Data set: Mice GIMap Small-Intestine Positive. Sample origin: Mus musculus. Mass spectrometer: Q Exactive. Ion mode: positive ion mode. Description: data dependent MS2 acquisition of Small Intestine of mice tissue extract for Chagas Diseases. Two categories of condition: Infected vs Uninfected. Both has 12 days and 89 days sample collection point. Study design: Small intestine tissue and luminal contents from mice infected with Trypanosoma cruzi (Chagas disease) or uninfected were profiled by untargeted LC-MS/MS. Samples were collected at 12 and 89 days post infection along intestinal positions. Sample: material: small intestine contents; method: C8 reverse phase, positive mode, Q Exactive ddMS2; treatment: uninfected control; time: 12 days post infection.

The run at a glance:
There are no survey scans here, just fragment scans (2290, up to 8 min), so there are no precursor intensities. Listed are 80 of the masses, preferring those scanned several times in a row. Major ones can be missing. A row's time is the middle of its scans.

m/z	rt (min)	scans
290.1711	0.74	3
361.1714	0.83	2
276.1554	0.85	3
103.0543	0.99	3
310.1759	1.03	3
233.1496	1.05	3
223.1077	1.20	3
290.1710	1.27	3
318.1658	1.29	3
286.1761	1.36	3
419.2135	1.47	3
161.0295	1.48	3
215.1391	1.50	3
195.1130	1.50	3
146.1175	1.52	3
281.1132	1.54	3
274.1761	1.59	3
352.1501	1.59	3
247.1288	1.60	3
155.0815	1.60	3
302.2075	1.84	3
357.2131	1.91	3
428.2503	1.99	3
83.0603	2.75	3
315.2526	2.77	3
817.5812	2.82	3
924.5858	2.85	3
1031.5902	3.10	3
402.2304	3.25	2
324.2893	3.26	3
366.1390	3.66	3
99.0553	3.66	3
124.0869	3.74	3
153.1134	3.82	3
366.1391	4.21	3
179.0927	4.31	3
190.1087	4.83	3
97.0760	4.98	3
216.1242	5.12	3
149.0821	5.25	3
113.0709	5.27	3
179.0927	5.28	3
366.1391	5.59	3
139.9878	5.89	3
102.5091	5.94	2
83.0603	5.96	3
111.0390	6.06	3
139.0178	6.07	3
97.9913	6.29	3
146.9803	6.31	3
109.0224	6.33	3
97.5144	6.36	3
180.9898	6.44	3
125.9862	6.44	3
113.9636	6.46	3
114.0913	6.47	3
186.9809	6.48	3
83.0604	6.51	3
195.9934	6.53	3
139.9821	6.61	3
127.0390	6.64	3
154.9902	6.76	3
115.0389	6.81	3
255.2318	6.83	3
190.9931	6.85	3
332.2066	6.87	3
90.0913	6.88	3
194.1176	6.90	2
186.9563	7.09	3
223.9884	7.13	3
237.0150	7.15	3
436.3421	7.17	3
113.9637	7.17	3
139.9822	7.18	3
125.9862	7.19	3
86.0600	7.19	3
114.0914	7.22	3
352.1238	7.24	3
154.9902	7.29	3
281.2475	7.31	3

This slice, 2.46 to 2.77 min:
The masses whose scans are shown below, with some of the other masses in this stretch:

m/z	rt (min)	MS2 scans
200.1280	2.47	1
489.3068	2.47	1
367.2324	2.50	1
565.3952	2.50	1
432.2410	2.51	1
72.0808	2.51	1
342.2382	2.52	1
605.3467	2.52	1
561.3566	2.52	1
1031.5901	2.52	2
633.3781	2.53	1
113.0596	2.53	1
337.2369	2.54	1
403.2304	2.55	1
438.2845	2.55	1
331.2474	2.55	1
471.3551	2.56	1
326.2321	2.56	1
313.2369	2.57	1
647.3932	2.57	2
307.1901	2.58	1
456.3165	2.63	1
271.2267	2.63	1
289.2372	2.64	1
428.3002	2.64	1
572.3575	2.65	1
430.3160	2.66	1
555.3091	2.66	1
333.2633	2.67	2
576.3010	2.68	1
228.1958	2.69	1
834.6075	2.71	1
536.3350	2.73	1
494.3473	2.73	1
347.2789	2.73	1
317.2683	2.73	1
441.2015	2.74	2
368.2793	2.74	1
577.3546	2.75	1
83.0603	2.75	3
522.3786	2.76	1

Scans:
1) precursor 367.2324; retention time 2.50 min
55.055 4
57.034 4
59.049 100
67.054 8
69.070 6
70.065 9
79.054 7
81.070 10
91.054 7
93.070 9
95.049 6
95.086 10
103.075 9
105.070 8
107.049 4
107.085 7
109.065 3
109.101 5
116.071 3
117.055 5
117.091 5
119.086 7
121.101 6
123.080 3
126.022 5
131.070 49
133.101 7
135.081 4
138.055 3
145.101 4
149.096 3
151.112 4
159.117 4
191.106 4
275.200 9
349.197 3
C17H35O8+; most likely C17H34O8 as [M+H]+. No structure assigned. Estimated probability 0.75.
Peak formulas, by exact mass: 191.106 C12H15O2+; 151.112 C10H15O+; 145.101 C11H13+; 133.101 C10H13+; 131.070 C6H11O3+; 121.101 C9H13+; 119.086 C9H11+; 117.091 C6H13O2+; 117.055 C5H9O3+; 109.101 C8H13+; 107.085 C8H11+; 105.070 C8H9+; 103.075 C5H11O2+; 95.086 C7H11+; 95.049 C6H7O+; 93.070 C7H9+; 91.054 C7H7+; 81.070 C6H9+; 79.054 C6H7+; 69.070 C5H9+; 67.054 C5H7+; 59.049 C3H7O+; 55.055 C4H7+

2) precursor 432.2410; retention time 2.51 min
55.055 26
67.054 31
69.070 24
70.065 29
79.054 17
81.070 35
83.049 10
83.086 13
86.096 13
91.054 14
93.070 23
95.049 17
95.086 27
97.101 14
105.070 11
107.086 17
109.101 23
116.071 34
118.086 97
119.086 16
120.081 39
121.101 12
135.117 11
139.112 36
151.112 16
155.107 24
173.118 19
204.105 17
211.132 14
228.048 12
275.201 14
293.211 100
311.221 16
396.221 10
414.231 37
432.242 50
Tentative composition C21H38NO6S+. This ion alone may not settle the call. Estimated probability 0.75.
Peak formulas, by exact mass: 432.242 precursor; 414.231 C21H36NO5S+; 396.221 C21H34NO4S+; 311.221 C18H31O4+; 293.211 C18H29O3+; 275.201 C18H27O2+; 228.048 C13H10NOS+; 211.132 C12H19O3+; 204.105 C9H18NO2S+; 173.118 C9H17O3+; 155.107 C9H15O2+; 151.112 C10H15O+; 139.112 C9H15O+; 135.117 C10H15+; 121.101 C9H13+; 120.081 C8H10N+; 119.086 C9H11+; 118.086 C5H12NO2+; 116.071 C5H10NO2+; 109.101 C8H13+; 107.086 C8H11+; 105.070 C8H9+; 97.101 C7H13+; 95.086 C7H11+; 95.049 C6H7O+; 93.070 C7H9+; 91.054 C7H7+; 86.096 C5H12N+; 83.086 C6H11+; 83.049 C5H7O+; 81.070 C6H9+; 79.054 C6H7+; 70.065 C4H8N+; 69.070 C5H9+; 67.054 C5H7+; 55.055 C4H7+

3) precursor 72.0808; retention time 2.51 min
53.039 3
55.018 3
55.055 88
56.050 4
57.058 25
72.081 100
Composition C4H10N+; not identified further. Estimated probability 1.00.
Peak formulas, by exact mass: 72.081 precursor; 56.050 C3H6N+; 55.055 C4H7+

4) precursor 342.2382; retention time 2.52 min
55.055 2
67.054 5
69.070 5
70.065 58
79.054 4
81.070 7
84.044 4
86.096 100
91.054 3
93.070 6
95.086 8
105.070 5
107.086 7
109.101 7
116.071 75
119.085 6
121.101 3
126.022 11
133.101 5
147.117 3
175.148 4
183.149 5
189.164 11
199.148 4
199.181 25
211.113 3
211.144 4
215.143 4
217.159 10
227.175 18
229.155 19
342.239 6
[M+H]+ of C17H31N3O4; a weak lead is Ile-Ile-Pro, CCC(C)C(N)C(=O)NC(C(=O)N1CCCC1C(=O)O)C(C)CC or something close to it. Estimated probability 0.52. Likely class: Carboxylic acids and derivatives.
Structure candidates for C17H31N3O4 [M+H]+, most likely first: Ile-Ile-Pro, CCC(C)C(N)C(=O)NC(C(=O)N1CCCC1C(=O)O)C(C)CC, p=24%; Ile-Leu-Pro, CCC(C)C(N)C(=O)NC(CC(C)C)C(=O)N1CCCC1C(=O)O, p=8%; Leu-Ile-Pro, CCC(C)C(NC(=O)C(N)CC(C)C)C(=O)N1CCCC1C(=O)O, p=5%; Leu-Leu-Pro, CC(C)CC(N)C(=O)NC(CC(C)C)C(=O)N1CCCC1C(=O)O, p=5%; something else, p=58%
Peak formulas, by exact mass: 342.239 precursor; 229.155 C11H21N2O3+; 227.175 C12H23N2O2+; 217.159 C15H21O+; 199.181 C11H23N2O+; 189.164 C14H21+; 183.149 C10H19N2O+; 175.148 C13H19+; 133.101 C10H13+; 119.085 C9H11+; 116.071 C5H10NO2+; 109.101 C8H13+; 107.086 C8H11+; 105.070 C8H9+; 95.086 C7H11+; 93.070 C7H9+; 86.096 C5H12N+; 81.070 C6H9+; 70.065 C4H8N+; 69.070 C5H9+; 67.054 C5H7+

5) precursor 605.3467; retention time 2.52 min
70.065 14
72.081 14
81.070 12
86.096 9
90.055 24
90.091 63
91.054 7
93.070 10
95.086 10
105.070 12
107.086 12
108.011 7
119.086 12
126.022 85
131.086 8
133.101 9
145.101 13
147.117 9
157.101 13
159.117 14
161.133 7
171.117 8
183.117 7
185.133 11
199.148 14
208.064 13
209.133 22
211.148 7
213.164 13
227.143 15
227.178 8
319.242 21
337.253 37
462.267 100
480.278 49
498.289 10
Tentative composition C29H53N2O9S+. Estimated probability 0.57.
Peak formulas, by exact mass: 498.289 C26H44NO6S+; 480.278 C26H42NO5S+; 462.267 C26H40NO4S+; 337.253 C16H37N2O3S+; 227.143 C16H19O+; 213.164 C16H21+; 211.148 C16H19+; 208.064 C7H14NO4S+; 199.148 C15H19+; 185.133 C14H17+; 183.117 C14H15+; 171.117 C13H15+; 161.133 C12H17+; 159.117 C12H15+; 157.101 C12H13+; 147.117 C11H15+; 145.101 C11H13+; 133.101 C10H13+; 131.086 C10H11+; 126.022 C2H8NO3S+; 119.086 C9H11+; 108.011 C2H6NO2S+; 107.086 C8H11+; 105.070 C8H9+; 95.086 C7H11+; 93.070 C7H9+; 91.054 C7H7+; 90.091 C4H12NO+; 90.055 C3H8NO2+; 86.096 C5H12N+; 81.070 C6H9+; 72.081 C4H10N+; 70.065 C4H8N+

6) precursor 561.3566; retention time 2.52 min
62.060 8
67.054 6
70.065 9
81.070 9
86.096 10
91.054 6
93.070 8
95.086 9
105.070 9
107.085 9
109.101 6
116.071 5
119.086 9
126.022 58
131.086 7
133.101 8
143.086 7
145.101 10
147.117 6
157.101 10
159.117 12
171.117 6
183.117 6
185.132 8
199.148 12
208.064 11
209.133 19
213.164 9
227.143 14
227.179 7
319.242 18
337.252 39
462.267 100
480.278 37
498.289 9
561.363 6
C28H53N2O7S+; most likely C28H49NO7S as [M+NH4]+. No structure assigned. Estimated probability 0.85.
Structure candidates for C28H49NO7S [M+NH4]+, most likely first: CCOC1CCC2(C)C(C1)CC(O)C1C2CC(O)C2(C)C(C(C)CCC(=O)NCCS(=O)(=O)O)CCC12 (in silico), p=7%; CCOC1CC2CC(O)CCC2(C)C2CC(O)C3(C)C(C(C)CCC(=O)NCCS(=O)(=O)O)CCC3C12 (in silico), p=6%; something else, p=87%
Peak formulas, by exact mass: 561.363 precursor; 498.289 C26H44NO6S+; 480.278 C26H42NO5S+; 462.267 C26H40NO4S+; 337.252 C16H37N2O3S+; 319.242 C16H35N2O2S+; 227.179 C17H23+; 227.143 C16H19O+; 213.164 C16H21+; 208.064 C7H14NO4S+; 199.148 C15H19+; 185.132 C14H17+; 183.117 C14H15+; 171.117 C13H15+; 159.117 C12H15+; 157.101 C12H13+; 147.117 C11H15+; 145.101 C11H13+; 143.086 C11H11+; 133.101 C10H13+; 131.086 C10H11+; 126.022 C2H8NO3S+; 119.086 C9H11+; 116.071 C5H10NO2+; 109.101 C8H13+; 107.085 C8H11+; 105.070 C8H9+; 95.086 C7H11+; 93.070 C7H9+; 91.054 C7H7+; 86.096 C5H12N+; 81.070 C6H9+; 70.065 C4H8N+; 67.054 C5H7+; 62.060 C2H8NO+

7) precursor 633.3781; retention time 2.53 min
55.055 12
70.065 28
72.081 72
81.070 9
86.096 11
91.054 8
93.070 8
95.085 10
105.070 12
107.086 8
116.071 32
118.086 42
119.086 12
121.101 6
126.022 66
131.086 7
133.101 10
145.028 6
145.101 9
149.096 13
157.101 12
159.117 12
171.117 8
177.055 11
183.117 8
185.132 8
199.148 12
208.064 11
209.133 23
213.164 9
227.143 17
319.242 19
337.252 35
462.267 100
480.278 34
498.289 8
Tentative composition C31H57N2O9S+. Estimated probability 0.62.
Peak formulas, by exact mass: 498.289 C26H44NO6S+; 227.143 C16H19O+; 213.164 C16H21+; 208.064 C7H14NO4S+; 199.148 C15H19+; 185.132 C14H17+; 183.117 C14H15+; 177.055 C10H9O3+; 171.117 C13H15+; 159.117 C12H15+; 157.101 C12H13+; 149.096 C10H13O+; 145.101 C11H13+; 145.028 C9H5O2+; 133.101 C10H13+; 131.086 C10H11+; 126.022 C2H8NO3S+; 121.101 C9H13+; 119.086 C9H11+; 118.086 C5H12NO2+; 116.071 C5H10NO2+; 107.086 C8H11+; 105.070 C8H9+; 95.085 C7H11+; 93.070 C7H9+; 91.054 C7H7+; 86.096 C5H12N+; 81.070 C6H9+; 72.081 C4H10N+; 70.065 C4H8N+; 55.055 C4H7+

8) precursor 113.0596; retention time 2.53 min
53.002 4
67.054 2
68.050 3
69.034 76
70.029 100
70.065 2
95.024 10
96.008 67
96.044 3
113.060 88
Composition C6H9O2+; not identified further. Possibly formed in the source.

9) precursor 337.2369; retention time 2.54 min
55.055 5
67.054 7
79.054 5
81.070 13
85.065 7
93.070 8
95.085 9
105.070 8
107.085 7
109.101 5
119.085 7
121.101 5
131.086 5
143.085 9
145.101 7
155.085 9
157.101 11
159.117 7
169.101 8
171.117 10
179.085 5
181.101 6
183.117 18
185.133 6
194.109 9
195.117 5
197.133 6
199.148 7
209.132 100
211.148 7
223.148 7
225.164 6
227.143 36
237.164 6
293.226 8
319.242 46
C20H33O4+; most likely C20H32O4 as [M+H]+. No structure assigned. Much of the strong signal is not assigned to this ion.

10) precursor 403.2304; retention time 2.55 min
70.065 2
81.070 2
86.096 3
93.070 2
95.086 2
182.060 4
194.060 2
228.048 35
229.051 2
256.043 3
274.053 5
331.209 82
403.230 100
Tentative composition C18H36NaO8+. Estimated probability 0.66.
Structure candidates for C18H36O8 [M+Na]+, most likely first: CC(O)COC(C)COC(C)COC(C)COC(C)COCCC(=O)O, p=18%; CCC(C)COCCOCCOCCOCCOCCOCCC(=O)O, p=11%; CC(O)COC(C)COC(C)COC(C)COC(C)COC(C)C(=O)O (in silico), p=3%; something else, p=68%
Peak formulas, by exact mass: 403.230 precursor; 331.209 C15H32NaO6+

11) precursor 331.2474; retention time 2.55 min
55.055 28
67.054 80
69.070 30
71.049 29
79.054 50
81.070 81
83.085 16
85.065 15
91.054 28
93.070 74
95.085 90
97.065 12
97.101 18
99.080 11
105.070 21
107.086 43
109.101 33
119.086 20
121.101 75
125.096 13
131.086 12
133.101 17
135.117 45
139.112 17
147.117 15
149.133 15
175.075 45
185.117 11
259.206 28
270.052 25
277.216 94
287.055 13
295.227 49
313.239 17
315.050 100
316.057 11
C18H35O5+; most likely C18H34O5 as [M+H]+. No structure assigned. Estimated probability 0.96.
Structure candidates for C18H34O5 [M+H]+, most likely first: 9-hydroxy-9-(4-hydroxy-5-pentyloxolan-2-yl)nonanoic acid, CCCCCC1OC(C(O)CCCCCCCC(=O)O)CC1O, p=6%; something else, p=94%
Peak formulas, by exact mass: 295.227 C18H31O3+; 277.216 C18H29O2+; 259.206 C18H27O+; 185.117 C10H17O3+; 149.133 C11H17+; 147.117 C11H15+; 139.112 C9H15O+; 135.117 C10H15+; 133.101 C10H13+; 131.086 C10H11+; 125.096 C8H13O+; 121.101 C9H13+; 119.086 C9H11+; 109.101 C8H13+; 107.086 C8H11+; 105.070 C8H9+; 99.080 C6H11O+; 97.101 C7H13+; 97.065 C6H9O+; 95.085 C7H11+; 93.070 C7H9+; 91.054 C7H7+; 85.065 C5H9O+; 83.085 C6H11+; 81.070 C6H9+; 79.054 C6H7+; 71.049 C4H7O+; 69.070 C5H9+; 67.054 C5H7+; 55.055 C4H7+

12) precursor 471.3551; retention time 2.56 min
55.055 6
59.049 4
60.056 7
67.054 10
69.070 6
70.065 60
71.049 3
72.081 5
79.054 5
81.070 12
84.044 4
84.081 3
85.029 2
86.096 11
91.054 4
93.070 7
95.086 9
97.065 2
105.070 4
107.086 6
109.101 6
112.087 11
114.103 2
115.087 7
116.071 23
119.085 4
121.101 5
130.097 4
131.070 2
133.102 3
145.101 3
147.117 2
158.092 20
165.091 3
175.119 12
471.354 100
C24H47N4O5+; most likely C24H46N4O5 as [M+H]+. No structure assigned. This scan alone may not settle the call. Estimated probability 0.78.
Peak formulas, by exact mass: 471.354 precursor; 175.119 C6H15N4O2+; 165.091 C10H13O2+; 158.092 C6H12N3O2+; 145.101 C11H13+; 133.102 C10H13+; 130.097 C5H12N3O+; 121.101 C9H13+; 119.085 C9H11+; 116.071 C5H10NO2+; 115.087 C5H11N2O+; 114.103 C5H12N3+; 112.087 C5H10N3+; 109.101 C8H13+; 107.086 C8H11+; 105.070 C8H9+; 95.086 C7H11+; 93.070 C7H9+; 91.054 C7H7+; 86.096 C5H12N+; 84.081 C5H10N+; 84.044 C4H6NO+; 81.070 C6H9+; 79.054 C6H7+; 72.081 C4H10N+; 71.049 C4H7O+; 70.065 C4H8N+; 69.070 C5H9+; 67.054 C5H7+; 59.049 C3H7O+; 55.055 C4H7+

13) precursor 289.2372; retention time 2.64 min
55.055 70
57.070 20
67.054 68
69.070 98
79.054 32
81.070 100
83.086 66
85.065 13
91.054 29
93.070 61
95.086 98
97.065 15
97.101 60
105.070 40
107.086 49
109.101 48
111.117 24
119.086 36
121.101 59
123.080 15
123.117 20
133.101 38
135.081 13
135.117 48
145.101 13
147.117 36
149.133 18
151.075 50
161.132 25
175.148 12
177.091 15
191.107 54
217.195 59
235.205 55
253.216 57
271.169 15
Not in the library, but it fragments like FA 18:1;O2 offset by -26.0157 = -C2H2. So [M+H]+ of C16H32O4. Treat the relationship as a lead only.
Peak formulas, by exact mass: 253.216 C16H29O2+; 235.205 C16H27O+; 149.133 C11H17+; 147.117 C11H15+; 145.101 C11H13+; 135.117 C10H15+; 133.101 C10H13+; 123.117 C9H15+; 121.101 C9H13+; 119.086 C9H11+; 111.117 C8H15+; 109.101 C8H13+; 107.086 C8H11+; 105.070 C8H9+; 97.101 C7H13+; 97.065 C6H9O+; 95.086 C7H11+; 93.070 C7H9+; 91.054 C7H7+; 85.065 C5H9O+; 83.086 C6H11+; 81.070 C6H9+; 79.054 C6H7+; 69.070 C5H9+; 67.054 C5H7+; 57.070 C4H9+; 55.055 C4H7+

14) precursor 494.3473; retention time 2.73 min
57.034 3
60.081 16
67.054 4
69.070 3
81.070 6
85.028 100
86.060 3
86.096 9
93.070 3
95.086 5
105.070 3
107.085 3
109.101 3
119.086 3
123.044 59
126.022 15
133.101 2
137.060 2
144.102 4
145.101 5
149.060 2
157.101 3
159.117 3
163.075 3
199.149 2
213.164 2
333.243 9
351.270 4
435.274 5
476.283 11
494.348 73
Level 3: CAR 21:4;O2 | C28H47NO6 | [M+H]+.
Peak formulas, by exact mass: 494.348 precursor; 435.274 C25H39O6+; 333.243 C21H33O3+; 145.101 C11H13+; 123.044 C7H7O2+; 95.086 C7H11+; 86.096 C5H12N+; 85.028 C4H5O2+; 81.070 C6H9+; 67.054 C5H7+; 60.081 C3H10N+

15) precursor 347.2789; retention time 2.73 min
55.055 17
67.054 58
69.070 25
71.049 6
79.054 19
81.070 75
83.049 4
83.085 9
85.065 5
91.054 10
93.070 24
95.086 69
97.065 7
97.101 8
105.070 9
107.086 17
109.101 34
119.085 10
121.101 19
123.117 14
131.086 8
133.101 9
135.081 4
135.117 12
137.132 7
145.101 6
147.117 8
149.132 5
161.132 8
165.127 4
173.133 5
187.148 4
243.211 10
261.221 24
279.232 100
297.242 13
C19H39O5+; most likely C19H38O5 as [M+H]+. No structure assigned. Estimated probability 0.97.
Structure candidates for C19H38O5 [M+H]+, most likely first: methyl 9,10,18-trihydroxyoctadecanoate, COC(=O)CCCCCCCC(O)C(O)CCCCCCCCO, p=4%; 9,18-dihydroxy-10-methoxyoctadecanoic acid, COC(CCCCCCCCO)C(O)CCCCCCCC(=O)O, p=4%; 10,18-dihydroxy-9-methoxyoctadecanoic acid, COC(CCCCCCCC(=O)O)C(O)CCCCCCCCO, p=4%; something else, p=88%
Peak formulas, by exact mass: 297.242 C18H33O3+; 279.232 C18H31O2+; 261.221 C18H29O+; 243.211 C18H27+; 173.133 C13H17+; 161.132 C12H17+; 149.132 C11H17+; 147.117 C11H15+; 145.101 C11H13+; 137.132 C10H17+; 135.117 C10H15+; 135.081 C9H11O+; 133.101 C10H13+; 131.086 C10H11+; 123.117 C9H15+; 121.101 C9H13+; 119.085 C9H11+; 109.101 C8H13+; 107.086 C8H11+; 105.070 C8H9+; 97.101 C7H13+; 97.065 C6H9O+; 95.086 C7H11+; 93.070 C7H9+; 91.054 C7H7+; 85.065 C5H9O+; 83.085 C6H11+; 83.049 C5H7O+; 81.070 C6H9+; 79.054 C6H7+; 71.049 C4H7O+; 69.070 C5H9+; 67.054 C5H7+; 55.055 C4H7+

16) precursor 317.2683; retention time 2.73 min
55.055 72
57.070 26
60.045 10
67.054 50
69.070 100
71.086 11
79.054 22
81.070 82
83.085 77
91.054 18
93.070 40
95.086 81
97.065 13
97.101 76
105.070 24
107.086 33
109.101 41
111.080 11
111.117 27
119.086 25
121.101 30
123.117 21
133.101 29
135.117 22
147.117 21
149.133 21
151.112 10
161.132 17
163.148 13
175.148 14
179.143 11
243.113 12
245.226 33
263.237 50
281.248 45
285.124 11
Formula C18H36O4, ion [M+H]+. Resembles 9,10-Dihydroxystearic acid (CCCCCCCCC(O)C(O)CCCCCCCC(=O)O) but not peak for peak; possibly an isomer. Shorthand FA 18:0;O2. The spectrum does not place double bonds or branches.
Peak formulas, by exact mass: 263.237 C18H31O+; 109.101 C8H13+; 97.101 C7H13+; 95.086 C7H11+; 83.085 C6H11+; 81.070 C6H9+; 71.086 C5H11+; 69.070 C5H9+; 67.054 C5H7+; 57.070 C4H9+; 55.055 C4H7+

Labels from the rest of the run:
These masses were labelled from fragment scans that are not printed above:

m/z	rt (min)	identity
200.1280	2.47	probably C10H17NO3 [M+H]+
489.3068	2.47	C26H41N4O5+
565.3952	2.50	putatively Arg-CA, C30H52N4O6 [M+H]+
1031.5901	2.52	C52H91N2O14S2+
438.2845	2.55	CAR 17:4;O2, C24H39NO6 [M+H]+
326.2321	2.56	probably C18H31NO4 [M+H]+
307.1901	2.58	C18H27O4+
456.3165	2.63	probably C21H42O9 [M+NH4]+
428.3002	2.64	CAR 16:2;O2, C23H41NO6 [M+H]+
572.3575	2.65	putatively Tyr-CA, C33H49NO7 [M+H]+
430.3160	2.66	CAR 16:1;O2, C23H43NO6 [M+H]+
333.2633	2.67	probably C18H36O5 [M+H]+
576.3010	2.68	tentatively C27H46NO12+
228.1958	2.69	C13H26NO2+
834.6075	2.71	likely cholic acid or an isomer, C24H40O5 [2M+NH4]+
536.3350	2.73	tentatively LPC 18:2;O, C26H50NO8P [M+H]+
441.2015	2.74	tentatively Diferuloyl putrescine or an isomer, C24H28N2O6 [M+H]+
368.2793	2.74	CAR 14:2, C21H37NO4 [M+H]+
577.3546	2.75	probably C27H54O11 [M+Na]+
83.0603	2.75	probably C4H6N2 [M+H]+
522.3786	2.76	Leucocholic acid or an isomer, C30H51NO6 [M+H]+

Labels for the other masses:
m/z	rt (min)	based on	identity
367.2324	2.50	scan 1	probably C17H34O8 [M+H]+
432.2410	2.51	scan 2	tentatively C21H38NO6S+
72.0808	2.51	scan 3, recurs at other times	C4H10N+ (perhaps background, or a peak's tail)
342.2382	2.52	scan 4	tentatively Ile-Ile-Pro or an isomer, C17H31N3O4 [M+H]+
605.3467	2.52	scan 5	tentatively C29H53N2O9S+
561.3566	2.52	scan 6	probably C28H49NO7S [M+NH4]+
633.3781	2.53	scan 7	tentatively C31H57N2O9S+
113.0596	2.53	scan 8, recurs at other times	probably C6H9O2+ (perhaps background, or a peak's tail)
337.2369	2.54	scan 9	probably C20H32O4 [M+H]+ (the spectrum may be mixed)
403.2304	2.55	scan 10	tentatively C18H36NaO8+
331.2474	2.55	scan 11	probably C18H34O5 [M+H]+
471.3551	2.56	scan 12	probably C24H46N4O5 [M+H]+
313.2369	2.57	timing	probably [M+H-H2O]+ of the molecule that gives 331.2474 (C18H34O5)
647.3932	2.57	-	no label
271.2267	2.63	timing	probably [M+H-H2O]+ of the molecule that gives 289.2372 (C16H32O4)
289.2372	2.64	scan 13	probably C16H32O4 [M+H]+
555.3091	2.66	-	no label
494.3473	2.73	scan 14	CAR 21:4;O2, C28H47NO6 [M+H]+
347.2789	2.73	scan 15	probably C19H38O5 [M+H]+
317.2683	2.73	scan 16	tentatively 9,10-Dihydroxystearic acid or an isomer, C18H36O4 [M+H]+

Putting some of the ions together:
- At 2.55 min, 2 masses probably come from one molecule, C18H34O5: 331.2474 [M+H]+ and 313.2369 [M+H-H2O]+.
- At 2.64 min, 2 masses probably come from one molecule, C16H32O4: 289.2372 [M+H]+ and 271.2267 [M+H-H2O]+.